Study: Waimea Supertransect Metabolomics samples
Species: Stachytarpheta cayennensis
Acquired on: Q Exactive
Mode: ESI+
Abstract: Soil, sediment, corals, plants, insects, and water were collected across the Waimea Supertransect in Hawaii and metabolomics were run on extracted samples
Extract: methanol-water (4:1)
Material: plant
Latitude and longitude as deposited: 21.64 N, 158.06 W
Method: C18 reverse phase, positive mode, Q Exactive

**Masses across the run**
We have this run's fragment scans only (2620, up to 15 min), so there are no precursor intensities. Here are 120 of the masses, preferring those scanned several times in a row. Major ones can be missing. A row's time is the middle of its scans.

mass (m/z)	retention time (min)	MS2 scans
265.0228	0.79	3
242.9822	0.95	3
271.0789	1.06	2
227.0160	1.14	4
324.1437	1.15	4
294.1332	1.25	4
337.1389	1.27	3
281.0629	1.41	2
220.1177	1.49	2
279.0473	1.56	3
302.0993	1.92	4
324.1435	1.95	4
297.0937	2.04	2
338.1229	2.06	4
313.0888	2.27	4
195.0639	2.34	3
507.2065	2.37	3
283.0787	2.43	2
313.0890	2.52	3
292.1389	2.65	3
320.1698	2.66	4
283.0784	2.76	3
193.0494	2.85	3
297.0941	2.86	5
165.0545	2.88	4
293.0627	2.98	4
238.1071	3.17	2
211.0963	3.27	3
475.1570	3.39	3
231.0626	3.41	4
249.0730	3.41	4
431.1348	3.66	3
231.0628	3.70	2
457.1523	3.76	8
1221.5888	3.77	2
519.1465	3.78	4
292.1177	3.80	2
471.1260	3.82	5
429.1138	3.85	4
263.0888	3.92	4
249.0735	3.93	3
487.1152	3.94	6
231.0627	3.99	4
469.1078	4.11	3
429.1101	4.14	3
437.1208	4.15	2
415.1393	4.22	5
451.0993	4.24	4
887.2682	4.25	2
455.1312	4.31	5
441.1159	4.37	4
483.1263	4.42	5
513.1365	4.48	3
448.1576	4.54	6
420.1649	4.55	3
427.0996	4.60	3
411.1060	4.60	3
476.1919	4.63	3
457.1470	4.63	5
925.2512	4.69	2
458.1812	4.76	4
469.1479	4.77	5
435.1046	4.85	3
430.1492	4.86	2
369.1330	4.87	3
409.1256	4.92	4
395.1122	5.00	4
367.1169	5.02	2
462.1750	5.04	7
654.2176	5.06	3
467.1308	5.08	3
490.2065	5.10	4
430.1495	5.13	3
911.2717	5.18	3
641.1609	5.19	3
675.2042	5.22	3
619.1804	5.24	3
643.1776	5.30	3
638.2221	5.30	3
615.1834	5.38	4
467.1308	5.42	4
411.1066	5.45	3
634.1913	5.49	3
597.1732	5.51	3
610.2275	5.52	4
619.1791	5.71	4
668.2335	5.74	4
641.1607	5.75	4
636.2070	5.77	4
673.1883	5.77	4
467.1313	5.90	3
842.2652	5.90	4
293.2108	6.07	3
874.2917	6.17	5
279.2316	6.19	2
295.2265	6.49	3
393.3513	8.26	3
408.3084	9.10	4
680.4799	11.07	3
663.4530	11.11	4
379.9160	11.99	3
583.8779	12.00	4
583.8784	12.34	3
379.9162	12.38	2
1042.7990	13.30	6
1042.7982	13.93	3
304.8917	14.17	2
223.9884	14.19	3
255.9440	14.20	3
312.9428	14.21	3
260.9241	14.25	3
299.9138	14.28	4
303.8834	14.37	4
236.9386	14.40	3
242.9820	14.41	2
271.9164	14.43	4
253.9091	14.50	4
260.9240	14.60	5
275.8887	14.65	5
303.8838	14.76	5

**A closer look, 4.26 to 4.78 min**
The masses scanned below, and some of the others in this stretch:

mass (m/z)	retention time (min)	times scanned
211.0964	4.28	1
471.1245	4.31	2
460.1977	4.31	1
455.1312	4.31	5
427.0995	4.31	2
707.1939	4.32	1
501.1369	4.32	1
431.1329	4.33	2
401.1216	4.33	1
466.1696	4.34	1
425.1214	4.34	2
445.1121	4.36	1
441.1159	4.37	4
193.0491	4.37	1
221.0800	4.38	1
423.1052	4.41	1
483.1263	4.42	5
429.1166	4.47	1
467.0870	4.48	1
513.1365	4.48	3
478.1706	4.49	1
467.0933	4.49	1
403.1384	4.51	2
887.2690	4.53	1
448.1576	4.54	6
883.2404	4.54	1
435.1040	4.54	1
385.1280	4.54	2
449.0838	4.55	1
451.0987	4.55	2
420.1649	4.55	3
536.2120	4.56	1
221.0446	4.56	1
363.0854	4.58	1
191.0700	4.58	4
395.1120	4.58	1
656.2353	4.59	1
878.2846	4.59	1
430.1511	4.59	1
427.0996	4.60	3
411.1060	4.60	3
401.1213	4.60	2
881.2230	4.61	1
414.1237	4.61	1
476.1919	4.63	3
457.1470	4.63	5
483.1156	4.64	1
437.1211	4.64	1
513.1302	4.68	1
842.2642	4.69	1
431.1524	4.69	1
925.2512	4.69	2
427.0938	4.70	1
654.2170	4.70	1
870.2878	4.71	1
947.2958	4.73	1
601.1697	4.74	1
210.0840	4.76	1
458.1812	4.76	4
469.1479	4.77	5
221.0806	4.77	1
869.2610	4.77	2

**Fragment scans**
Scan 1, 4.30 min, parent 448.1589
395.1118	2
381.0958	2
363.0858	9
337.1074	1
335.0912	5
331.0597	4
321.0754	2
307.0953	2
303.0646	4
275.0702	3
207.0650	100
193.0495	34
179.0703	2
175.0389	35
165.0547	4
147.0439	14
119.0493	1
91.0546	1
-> C22H26NO9+; most likely C22H22O9 as [M+NH4]+. No structure assigned. Confidence 0.72.
Assigned peaks:
  147.0439: C9H7O2+
  175.0389: C10H7O3+
  193.0495: C10H9O4+
  207.0650: C11H11O4+
  335.0912: C20H15O5+
Possible structures for C22H22O9 [M+NH4]+ (probability):
  COc1cc(C=CC(=O)Oc2c(OC)cc(C=CC(=O)O)cc2OC)cc(OC)c1O, p=21%
  not listed, p=79%

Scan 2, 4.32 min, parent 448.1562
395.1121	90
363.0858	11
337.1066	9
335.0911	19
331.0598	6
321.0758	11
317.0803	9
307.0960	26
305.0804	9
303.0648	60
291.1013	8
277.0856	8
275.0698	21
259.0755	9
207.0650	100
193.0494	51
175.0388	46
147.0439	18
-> Likely metal adduct ion. Confidence 0.66.

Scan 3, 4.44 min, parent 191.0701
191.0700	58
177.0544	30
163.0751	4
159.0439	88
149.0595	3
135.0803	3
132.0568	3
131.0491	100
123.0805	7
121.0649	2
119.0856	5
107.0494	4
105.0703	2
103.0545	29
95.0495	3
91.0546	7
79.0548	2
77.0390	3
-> The ion is C11H11O3+. Confidence 1.00.
Assigned peaks:
  91.0546: C7H7+
  103.0545: C8H7+ loss of C3H4O3
  107.0494: C7H7O+ loss of C4H4O2
  119.0856: C9H11+ loss of C2O3
  131.0491: C9H7O+ loss of C2H4O2
  159.0439: C10H7O2+ loss of CH4O
  163.0751: C10H11O2+ loss of CO
  177.0544: C10H9O3+ loss of CH2
  191.0700: precursor

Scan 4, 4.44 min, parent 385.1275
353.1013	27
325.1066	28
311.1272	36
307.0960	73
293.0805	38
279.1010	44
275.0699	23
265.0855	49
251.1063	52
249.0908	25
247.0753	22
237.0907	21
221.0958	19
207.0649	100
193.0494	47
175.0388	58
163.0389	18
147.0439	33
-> C21H21O7+; most likely C21H20O7 as [M+H]+. No structure assigned. Confidence 0.72.
Assigned peaks:
  147.0439: C9H7O2+
  163.0389: C9H7O3+
  175.0388: C10H7O3+
  193.0494: C10H9O4+
  207.0649: C11H11O4+
  221.0958: C16H13O+
  237.0907: C16H13O2+
  247.0753: C17H11O2+
  249.0908: C17H13O2+
  251.1063: C17H15O2+
  265.0855: C17H13O3+
  275.0699: C18H11O3+
  293.0805: C18H13O4+ loss of C3H8O3

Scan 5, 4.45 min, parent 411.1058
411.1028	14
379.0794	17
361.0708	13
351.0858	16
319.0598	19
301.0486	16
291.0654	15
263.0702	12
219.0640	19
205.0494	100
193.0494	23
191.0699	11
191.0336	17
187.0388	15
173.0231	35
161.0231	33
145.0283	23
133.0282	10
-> Tentative composition C22H19O8+. Confidence 0.50.
Assigned peaks:
  133.0282: C8H5O2+
  145.0283: C9H5O2+
  161.0231: C9H5O3+
  187.0388: C11H7O3+
  191.0336: C10H7O4+
  191.0699: C11H11O3+
  193.0494: C10H9O4+
  205.0494: C11H9O4+
  263.0702: C17H11O3+
  291.0654: C18H11O4+
  319.0598: C19H11O5+ loss of C3H8O3
  361.0708: C21H13O6+

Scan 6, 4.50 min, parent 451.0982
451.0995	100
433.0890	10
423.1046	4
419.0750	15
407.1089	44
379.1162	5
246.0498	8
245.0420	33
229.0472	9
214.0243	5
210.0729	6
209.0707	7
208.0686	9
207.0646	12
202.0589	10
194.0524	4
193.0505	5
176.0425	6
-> Neutral losses: H2O to 433.0890, CO2 to 407.1089.

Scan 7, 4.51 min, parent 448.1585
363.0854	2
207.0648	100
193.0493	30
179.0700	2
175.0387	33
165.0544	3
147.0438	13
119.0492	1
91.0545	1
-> C22H26NO9+; most likely C22H22O9 as [M+NH4]+. No structure assigned. Confidence 0.73.
Assigned peaks:
  147.0438: C9H7O2+
  175.0387: C10H7O3+
  193.0493: C10H9O4+
  207.0648: C11H11O4+
Possible structures for C22H22O9 [M+NH4]+ (probability):
  COc1cc(C=CC(=O)Oc2c(OC)cc(C=CC(=O)O)cc2OC)cc(OC)c1O, p=21%
  not listed, p=79%

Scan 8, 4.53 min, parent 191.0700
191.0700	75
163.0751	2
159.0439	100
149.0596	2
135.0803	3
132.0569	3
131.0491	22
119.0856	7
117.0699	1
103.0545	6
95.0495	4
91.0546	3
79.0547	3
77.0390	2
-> The ion is C11H11O3+. Confidence 1.00.
Assigned peaks:
  95.0495: C6H7O+ loss of C5H4O2
  103.0545: C8H7+ loss of C3H4O3
  119.0856: C9H11+ loss of C2O3
  131.0491: C9H7O+ loss of C2H4O2
  159.0439: C10H7O2+ loss of CH4O
  191.0700: precursor

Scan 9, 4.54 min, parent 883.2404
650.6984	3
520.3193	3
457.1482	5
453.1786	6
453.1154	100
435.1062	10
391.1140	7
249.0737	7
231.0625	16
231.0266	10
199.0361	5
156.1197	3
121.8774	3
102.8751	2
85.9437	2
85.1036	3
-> This mass peaks at the same time as that of scan 1, and together they fit one molecule, C22H22O9, as [M+NH4]+ there and [2M+Na]+ here. So this ion is probably C44H44NaO18+.
Assigned peaks:
  199.0361: C10H8NaO3+
  231.0266: C10H8NaO5+
  231.0625: C11H12NaO4+
  249.0737: C11H14NaO5+
  435.1062: C22H20NaO8+
  453.1154: C22H22NaO9+
  457.1482: C22H26NaO9+

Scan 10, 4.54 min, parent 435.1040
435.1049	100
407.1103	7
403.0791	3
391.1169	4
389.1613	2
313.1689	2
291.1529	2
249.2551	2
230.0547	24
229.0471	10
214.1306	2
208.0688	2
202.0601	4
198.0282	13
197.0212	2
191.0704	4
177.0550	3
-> Tentative composition C22H20NaO8+. This scan alone may not settle the call. Confidence 0.73.
Assigned peaks:
  177.0550: C10H9O3+
  191.0704: C11H11O3+
  197.0212: C10H6NaO3+
  198.0282: C10H7NaO3+•
  202.0601: C10H11NaO3+•
  229.0471: C11H10NaO4+
  230.0547: C11H11NaO4+•
  391.1169: C21H20NaO6+ loss of CO2
  403.0791: C21H16NaO7+ loss of CH4O
  407.1103: C21H20NaO7+ loss of CO
  435.1049: precursor

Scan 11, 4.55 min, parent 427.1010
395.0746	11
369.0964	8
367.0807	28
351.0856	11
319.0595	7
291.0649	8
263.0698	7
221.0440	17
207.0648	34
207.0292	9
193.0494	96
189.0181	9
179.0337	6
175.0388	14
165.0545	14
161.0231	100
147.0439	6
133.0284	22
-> Neutral losses: C2H4O2 to 367.0807. Ranked ion formulas (unconfirmed): C16H20N4O8P+ 0.31.

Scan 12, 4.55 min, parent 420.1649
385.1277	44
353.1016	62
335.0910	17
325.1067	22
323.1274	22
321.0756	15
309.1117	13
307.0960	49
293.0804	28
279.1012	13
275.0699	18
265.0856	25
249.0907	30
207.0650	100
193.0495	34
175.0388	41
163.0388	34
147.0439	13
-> C21H26NO8+; most likely C21H22O8 as [M+NH4]+. No structure assigned. Confidence 0.99.
Assigned peaks:
  147.0439: C9H7O2+
  163.0388: C9H7O3+
  175.0388: C10H7O3+
  193.0495: C10H9O4+
  207.0650: C11H11O4+
  275.0699: C18H11O3+
  279.1012: C18H15O3+
  321.0756: C19H13O5+
  353.1016: C20H17O6+

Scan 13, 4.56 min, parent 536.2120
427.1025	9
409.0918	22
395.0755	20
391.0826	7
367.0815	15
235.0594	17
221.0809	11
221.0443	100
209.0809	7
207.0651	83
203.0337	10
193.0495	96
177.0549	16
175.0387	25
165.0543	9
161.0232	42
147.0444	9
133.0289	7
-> C26H34NO11+; most likely C26H30O11 as [M+NH4]+. No structure assigned. Confidence 0.84.
Assigned peaks:
  133.0289: C8H5O2+
  147.0444: C9H7O2+
  161.0232: C9H5O3+
  165.0543: C9H9O3+
  175.0387: C10H7O3+
  177.0549: C10H9O3+
  193.0495: C10H9O4+
  203.0337: C11H7O4+
  207.0651: C11H11O4+
  209.0809: C11H13O4+
  221.0443: C11H9O5+
  221.0809: C12H13O4+

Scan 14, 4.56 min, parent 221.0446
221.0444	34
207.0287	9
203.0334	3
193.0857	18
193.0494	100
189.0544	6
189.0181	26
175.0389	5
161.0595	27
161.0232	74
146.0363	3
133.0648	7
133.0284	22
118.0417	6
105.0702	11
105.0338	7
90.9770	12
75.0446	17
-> The ion is C11H9O5+. Confidence 1.00.
Assigned peaks:
  105.0338: C7H5O+
  105.0702: C8H9+
  133.0284: C8H5O2+ loss of C3H4O3
  133.0648: C9H9O+ loss of C2O4
  161.0232: C9H5O3+ loss of C2H4O2
  175.0389: C10H7O3+ loss of CH2O2
  193.0494: C10H9O4+ loss of CO
  207.0287: C10H7O5+ loss of CH2
  221.0444: precursor

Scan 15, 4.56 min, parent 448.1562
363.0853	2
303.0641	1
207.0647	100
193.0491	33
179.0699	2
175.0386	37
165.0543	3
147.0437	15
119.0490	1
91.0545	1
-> No annotation.

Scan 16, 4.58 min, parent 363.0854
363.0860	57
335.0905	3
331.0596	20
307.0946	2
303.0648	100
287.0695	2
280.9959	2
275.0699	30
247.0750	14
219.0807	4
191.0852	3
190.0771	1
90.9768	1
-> Tentative composition C21H15O6+. Confidence 0.81.
Assigned peaks:
  219.0807: C16H11O+
  247.0750: C17H11O2+
  275.0699: C18H11O3+ loss of C3H4O3
  303.0648: C19H11O4+ loss of C2H4O2
  363.0860: precursor

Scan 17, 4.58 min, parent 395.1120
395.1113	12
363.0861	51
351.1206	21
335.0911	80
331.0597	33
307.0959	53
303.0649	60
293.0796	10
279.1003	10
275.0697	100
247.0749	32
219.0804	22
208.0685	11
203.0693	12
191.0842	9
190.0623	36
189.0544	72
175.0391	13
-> The ion is C22H19O7+. Confidence 0.94.
Assigned peaks:
  175.0391: C10H7O3+
  189.0544: C11H9O3+
  190.0623: C11H10O3+•
  219.0804: C16H11O+
  247.0749: C17H11O2+
  303.0649: C19H11O4+ loss of C3H8O3
  335.0911: C20H15O5+ loss of C2H4O2
  363.0861: C21H15O6+ loss of CH4O
  395.1113: precursor

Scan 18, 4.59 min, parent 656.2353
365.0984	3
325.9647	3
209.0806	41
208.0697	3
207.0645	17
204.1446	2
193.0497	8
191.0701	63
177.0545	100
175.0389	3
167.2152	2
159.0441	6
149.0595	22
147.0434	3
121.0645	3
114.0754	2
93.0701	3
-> C33H38NO13+; most likely C33H34O13 as [M+NH4]+. No structure assigned. Confidence 0.90.
Assigned peaks:
  149.0595: C9H9O2+
  159.0441: C10H7O2+
  177.0545: C10H9O3+
  191.0701: C11H11O3+
  193.0497: C10H9O4+
  209.0806: C11H13O4+

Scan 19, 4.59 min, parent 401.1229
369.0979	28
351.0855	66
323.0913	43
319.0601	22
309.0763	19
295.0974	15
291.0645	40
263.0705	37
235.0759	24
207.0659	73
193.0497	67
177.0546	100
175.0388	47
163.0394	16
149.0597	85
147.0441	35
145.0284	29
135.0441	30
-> C21H21O8+; most likely C21H20O8 as [M+H]+. No structure assigned. Confidence 0.73.
Assigned peaks:
  135.0441: C8H7O2+
  145.0284: C9H5O2+
  147.0441: C9H7O2+
  149.0597: C9H9O2+
  163.0394: C9H7O3+
  175.0388: C10H7O3+
  177.0546: C10H9O3+
  193.0497: C10H9O4+
  207.0659: C11H11O4+
  235.0759: C16H11O2+
  263.0705: C17H11O3+
  295.0974: C18H15O4+
  309.0763: C18H13O5+ loss of C3H8O3
  319.0601: C19H11O5+
  323.0913: C19H15O5+ loss of C2H6O3
  369.0979: C20H17O7+ loss of CH4O

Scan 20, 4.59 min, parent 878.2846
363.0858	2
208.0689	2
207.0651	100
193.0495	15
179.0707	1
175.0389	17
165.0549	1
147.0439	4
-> This mass peaks at the same time as that of scan 1, and the two masses fit one molecule, C22H22O9, as [M+NH4]+ there and [2M+NH4]+ here. The ion is then C44H48NO18+.
Assigned peaks:
  147.0439: C9H7O2+
  175.0389: C10H7O3+
  193.0495: C10H9O4+
  207.0651: C11H11O4+

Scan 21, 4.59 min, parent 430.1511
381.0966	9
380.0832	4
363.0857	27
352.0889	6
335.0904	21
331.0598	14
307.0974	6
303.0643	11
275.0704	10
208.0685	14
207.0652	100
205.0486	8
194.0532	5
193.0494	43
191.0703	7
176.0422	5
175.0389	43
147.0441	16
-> The ion is C22H24NO8+. Confidence 0.98.
Assigned peaks:
  147.0441: C9H7O2+
  175.0389: C10H7O3+
  191.0703: C11H11O3+
  193.0494: C10H9O4+
  207.0652: C11H11O4+
  307.0974: C19H15O4+
  331.0598: C20H11O5+
  381.0966: C21H17O7+

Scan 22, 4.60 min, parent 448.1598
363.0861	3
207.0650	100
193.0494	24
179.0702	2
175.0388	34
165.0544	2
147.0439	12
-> Tentative composition C22H26NO9+. Confidence 0.73.
Assigned peaks:
  147.0439: C9H7O2+
  175.0388: C10H7O3+
  193.0494: C10H9O4+
  207.0650: C11H11O4+

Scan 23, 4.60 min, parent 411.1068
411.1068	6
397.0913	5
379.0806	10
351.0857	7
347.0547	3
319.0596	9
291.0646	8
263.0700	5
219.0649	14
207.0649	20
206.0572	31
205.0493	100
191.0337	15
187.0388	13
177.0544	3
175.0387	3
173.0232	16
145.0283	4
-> Tentative composition C22H19O8+. Confidence 0.52.
Assigned peaks:
  145.0283: C9H5O2+
  187.0388: C11H7O3+
  191.0337: C10H7O4+
  205.0493: C11H9O4+
  206.0572: C11H10O4+•
  207.0649: C11H11O4+
  219.0649: C12H11O4+
  263.0700: C17H11O3+
  411.1068: precursor

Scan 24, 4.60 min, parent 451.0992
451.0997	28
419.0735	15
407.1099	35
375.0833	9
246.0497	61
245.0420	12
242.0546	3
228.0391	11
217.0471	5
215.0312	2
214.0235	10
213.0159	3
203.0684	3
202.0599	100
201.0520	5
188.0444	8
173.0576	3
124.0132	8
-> C22H20NaO9+; most likely C22H20O9 as [M+Na]+. No structure assigned. Confidence 0.73.
Assigned peaks:
  201.0520: C10H10NaO3+
  202.0599: C10H11NaO3+•
  214.0235: C10H7NaO4+•
  217.0471: C10H10NaO4+
  228.0391: C11H9NaO4+•
  245.0420: C11H10NaO5+
  246.0497: C11H11NaO5+•
  407.1099: C21H20NaO7+ loss of CO2
  419.0735: C21H16NaO8+ loss of CH4O
  451.0997: precursor

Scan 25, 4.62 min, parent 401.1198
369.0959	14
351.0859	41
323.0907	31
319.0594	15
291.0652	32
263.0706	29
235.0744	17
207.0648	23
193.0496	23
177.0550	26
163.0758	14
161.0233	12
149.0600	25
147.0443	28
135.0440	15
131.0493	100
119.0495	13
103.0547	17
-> By mass alone: 103.0547 C8H7+.

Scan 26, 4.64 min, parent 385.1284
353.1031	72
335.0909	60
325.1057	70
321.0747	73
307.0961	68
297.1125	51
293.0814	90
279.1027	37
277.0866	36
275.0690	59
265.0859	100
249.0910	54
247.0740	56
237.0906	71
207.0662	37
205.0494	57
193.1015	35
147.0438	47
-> Appears at about the same time as scan 12, and together they fit one molecule, C21H22O8, as [M+NH4]+ there and [M+H-H2O]+ here. That would make the ion C21H21O7+.
Assigned peaks:
  147.0438: C9H7O2+
  193.1015: C15H13+
  205.0494: C11H9O4+
  207.0662: C11H11O4+
  237.0906: C16H13O2+
  249.0910: C17H13O2+
  265.0859: C17H13O3+
  277.0866: C18H13O3+
  279.1027: C18H15O3+
  293.0814: C18H13O4+ loss of C3H8O3
  297.1125: C18H17O4+ loss of C3H4O3
  353.1031: C20H17O6+ loss of CH4O

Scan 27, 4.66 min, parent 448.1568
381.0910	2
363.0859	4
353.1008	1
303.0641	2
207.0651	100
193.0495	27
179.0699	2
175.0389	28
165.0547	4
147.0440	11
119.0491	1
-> Ranked ion formulas (unconfirmed): C20H27NNaO9+ 0.19.

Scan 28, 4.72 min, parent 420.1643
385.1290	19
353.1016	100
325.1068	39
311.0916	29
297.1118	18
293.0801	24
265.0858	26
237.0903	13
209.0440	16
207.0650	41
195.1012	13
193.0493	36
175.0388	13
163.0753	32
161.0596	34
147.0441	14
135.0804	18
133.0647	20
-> C21H26NO8+; most likely C21H22O8 as [M+NH4]+. No structure assigned. Confidence 0.99.
Assigned peaks:
  133.0647: C9H9O+
  135.0804: C9H11O+
  147.0441: C9H7O2+
  161.0596: C10H9O2+
  163.0753: C10H11O2+
  175.0388: C10H7O3+
  193.0493: C10H9O4+
  195.1012: C11H15O3+
  207.0650: C11H11O4+
  209.0440: C10H9O5+
  297.1118: C18H17O4+
  311.0916: C18H15O5+
  325.1068: C19H17O5+
  353.1016: C20H17O6+
  385.1290: C21H21O7+ loss of H2O + NH3

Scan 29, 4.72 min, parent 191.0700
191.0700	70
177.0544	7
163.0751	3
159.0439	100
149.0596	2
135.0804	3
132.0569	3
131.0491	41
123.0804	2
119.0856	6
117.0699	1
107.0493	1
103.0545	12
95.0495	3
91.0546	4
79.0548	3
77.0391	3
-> The ion is C11H11O3+. Confidence 1.00.
Assigned peaks:
  103.0545: C8H7+ loss of C3H4O3
  119.0856: C9H11+ loss of C2O3
  131.0491: C9H7O+ loss of C2H4O2
  159.0439: C10H7O2+ loss of CH4O
  177.0544: C10H9O3+ loss of CH2
  191.0700: precursor

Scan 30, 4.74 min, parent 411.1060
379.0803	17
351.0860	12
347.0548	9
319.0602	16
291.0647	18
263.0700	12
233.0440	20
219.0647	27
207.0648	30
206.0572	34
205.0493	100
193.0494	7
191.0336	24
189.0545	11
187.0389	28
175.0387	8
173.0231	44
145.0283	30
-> Tentative composition C22H19O8+. Confidence 0.52.
Assigned peaks:
  145.0283: C9H5O2+
  175.0387: C10H7O3+
  187.0389: C11H7O3+
  189.0545: C11H9O3+
  191.0336: C10H7O4+
  193.0494: C10H9O4+
  205.0493: C11H9O4+
  206.0572: C11H10O4+•
  207.0648: C11H11O4+
  219.0647: C12H11O4+
  233.0440: C12H9O5+
  263.0700: C17H11O3+
  319.0602: C19H11O5+ loss of C3H8O3
  347.0548: C20H11O6+
  351.0860: C20H15O6+ loss of C2H4O2

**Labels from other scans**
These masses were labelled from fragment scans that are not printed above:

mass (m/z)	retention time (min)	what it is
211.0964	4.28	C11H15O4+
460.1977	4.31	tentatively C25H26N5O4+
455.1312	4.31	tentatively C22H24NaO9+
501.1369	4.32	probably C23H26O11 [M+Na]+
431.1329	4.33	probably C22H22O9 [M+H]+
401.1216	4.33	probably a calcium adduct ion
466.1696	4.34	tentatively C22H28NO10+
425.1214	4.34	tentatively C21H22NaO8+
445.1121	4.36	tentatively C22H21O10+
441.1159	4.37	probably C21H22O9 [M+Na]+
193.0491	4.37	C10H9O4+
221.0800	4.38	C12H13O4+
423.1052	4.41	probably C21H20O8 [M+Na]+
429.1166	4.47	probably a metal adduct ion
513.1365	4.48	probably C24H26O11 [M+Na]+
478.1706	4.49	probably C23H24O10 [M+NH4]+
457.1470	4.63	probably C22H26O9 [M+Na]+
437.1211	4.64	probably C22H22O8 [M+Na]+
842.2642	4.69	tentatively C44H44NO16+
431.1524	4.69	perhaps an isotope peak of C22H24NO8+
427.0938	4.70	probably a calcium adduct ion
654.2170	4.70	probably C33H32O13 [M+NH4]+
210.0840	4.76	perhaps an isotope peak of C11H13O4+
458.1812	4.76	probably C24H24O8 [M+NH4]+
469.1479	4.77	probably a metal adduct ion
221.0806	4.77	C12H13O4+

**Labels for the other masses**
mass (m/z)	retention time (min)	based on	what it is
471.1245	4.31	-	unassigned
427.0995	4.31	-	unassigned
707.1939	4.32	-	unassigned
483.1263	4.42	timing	probably [M+Na]+ of the molecule that gives 478.1706 (C23H24O10)
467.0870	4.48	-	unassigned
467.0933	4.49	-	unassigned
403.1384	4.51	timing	probably [M+H]+ of the molecule that gives 420.1649 (C21H22O8)
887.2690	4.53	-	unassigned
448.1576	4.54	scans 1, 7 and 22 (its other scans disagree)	probably C22H22O9 [M+NH4]+
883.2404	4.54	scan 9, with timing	probably [2M+Na]+ of the molecule that gives 448.1576 (C22H22O9)
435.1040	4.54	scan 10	tentatively C22H20NaO8+
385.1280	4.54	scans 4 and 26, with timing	probably [M+H-H2O]+ of the molecule that gives 420.1649 (C21H22O8)
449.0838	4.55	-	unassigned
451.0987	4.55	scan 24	probably C22H20O9 [M+Na]+
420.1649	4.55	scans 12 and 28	probably C21H22O8 [M+NH4]+
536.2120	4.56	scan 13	probably C26H30O11 [M+NH4]+
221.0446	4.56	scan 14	C11H9O5+
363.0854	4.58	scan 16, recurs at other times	tentatively C21H15O6+ (perhaps background, or a peak's tail)
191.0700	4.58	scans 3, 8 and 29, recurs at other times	C11H11O3+ (perhaps background, or a peak's tail)
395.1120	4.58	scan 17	C22H19O7+
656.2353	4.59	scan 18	probably C33H34O13 [M+NH4]+
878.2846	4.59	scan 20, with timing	probably [2M+NH4]+ of the molecule that gives 448.1576 (C22H22O9)
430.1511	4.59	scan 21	C22H24NO8+
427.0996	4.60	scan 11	unassigned
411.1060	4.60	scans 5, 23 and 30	tentatively C22H19O8+
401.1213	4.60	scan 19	probably C21H20O8 [M+H]+
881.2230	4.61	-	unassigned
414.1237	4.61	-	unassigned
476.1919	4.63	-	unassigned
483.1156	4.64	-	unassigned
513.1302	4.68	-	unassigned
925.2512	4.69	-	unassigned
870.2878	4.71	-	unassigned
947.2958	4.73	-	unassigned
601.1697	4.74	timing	probably [M+H-2H2O]+ of the molecule that gives 654.2170 (C33H32O13)
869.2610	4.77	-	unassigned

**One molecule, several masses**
- At 4.49 min, 2 masses probably come from one molecule, C23H24O10: 478.1706 [M+NH4]+ and 483.1263 [M+Na]+.
- At 4.54 min, 3 masses probably come from one molecule, C22H22O9: 448.1576 [M+NH4]+, 883.2404 [2M+Na]+ and 878.2846 [2M+NH4]+.
- At 4.55 min, 3 masses probably come from one molecule, C21H22O8: 420.1649 [M+NH4]+, 403.1384 [M+H]+ and 385.1280 [M+H-H2O]+.
- At 4.70 min, 2 masses probably come from one molecule, C33H32O13: 654.2170 [M+NH4]+ and 601.1697 [M+H-2H2O]+.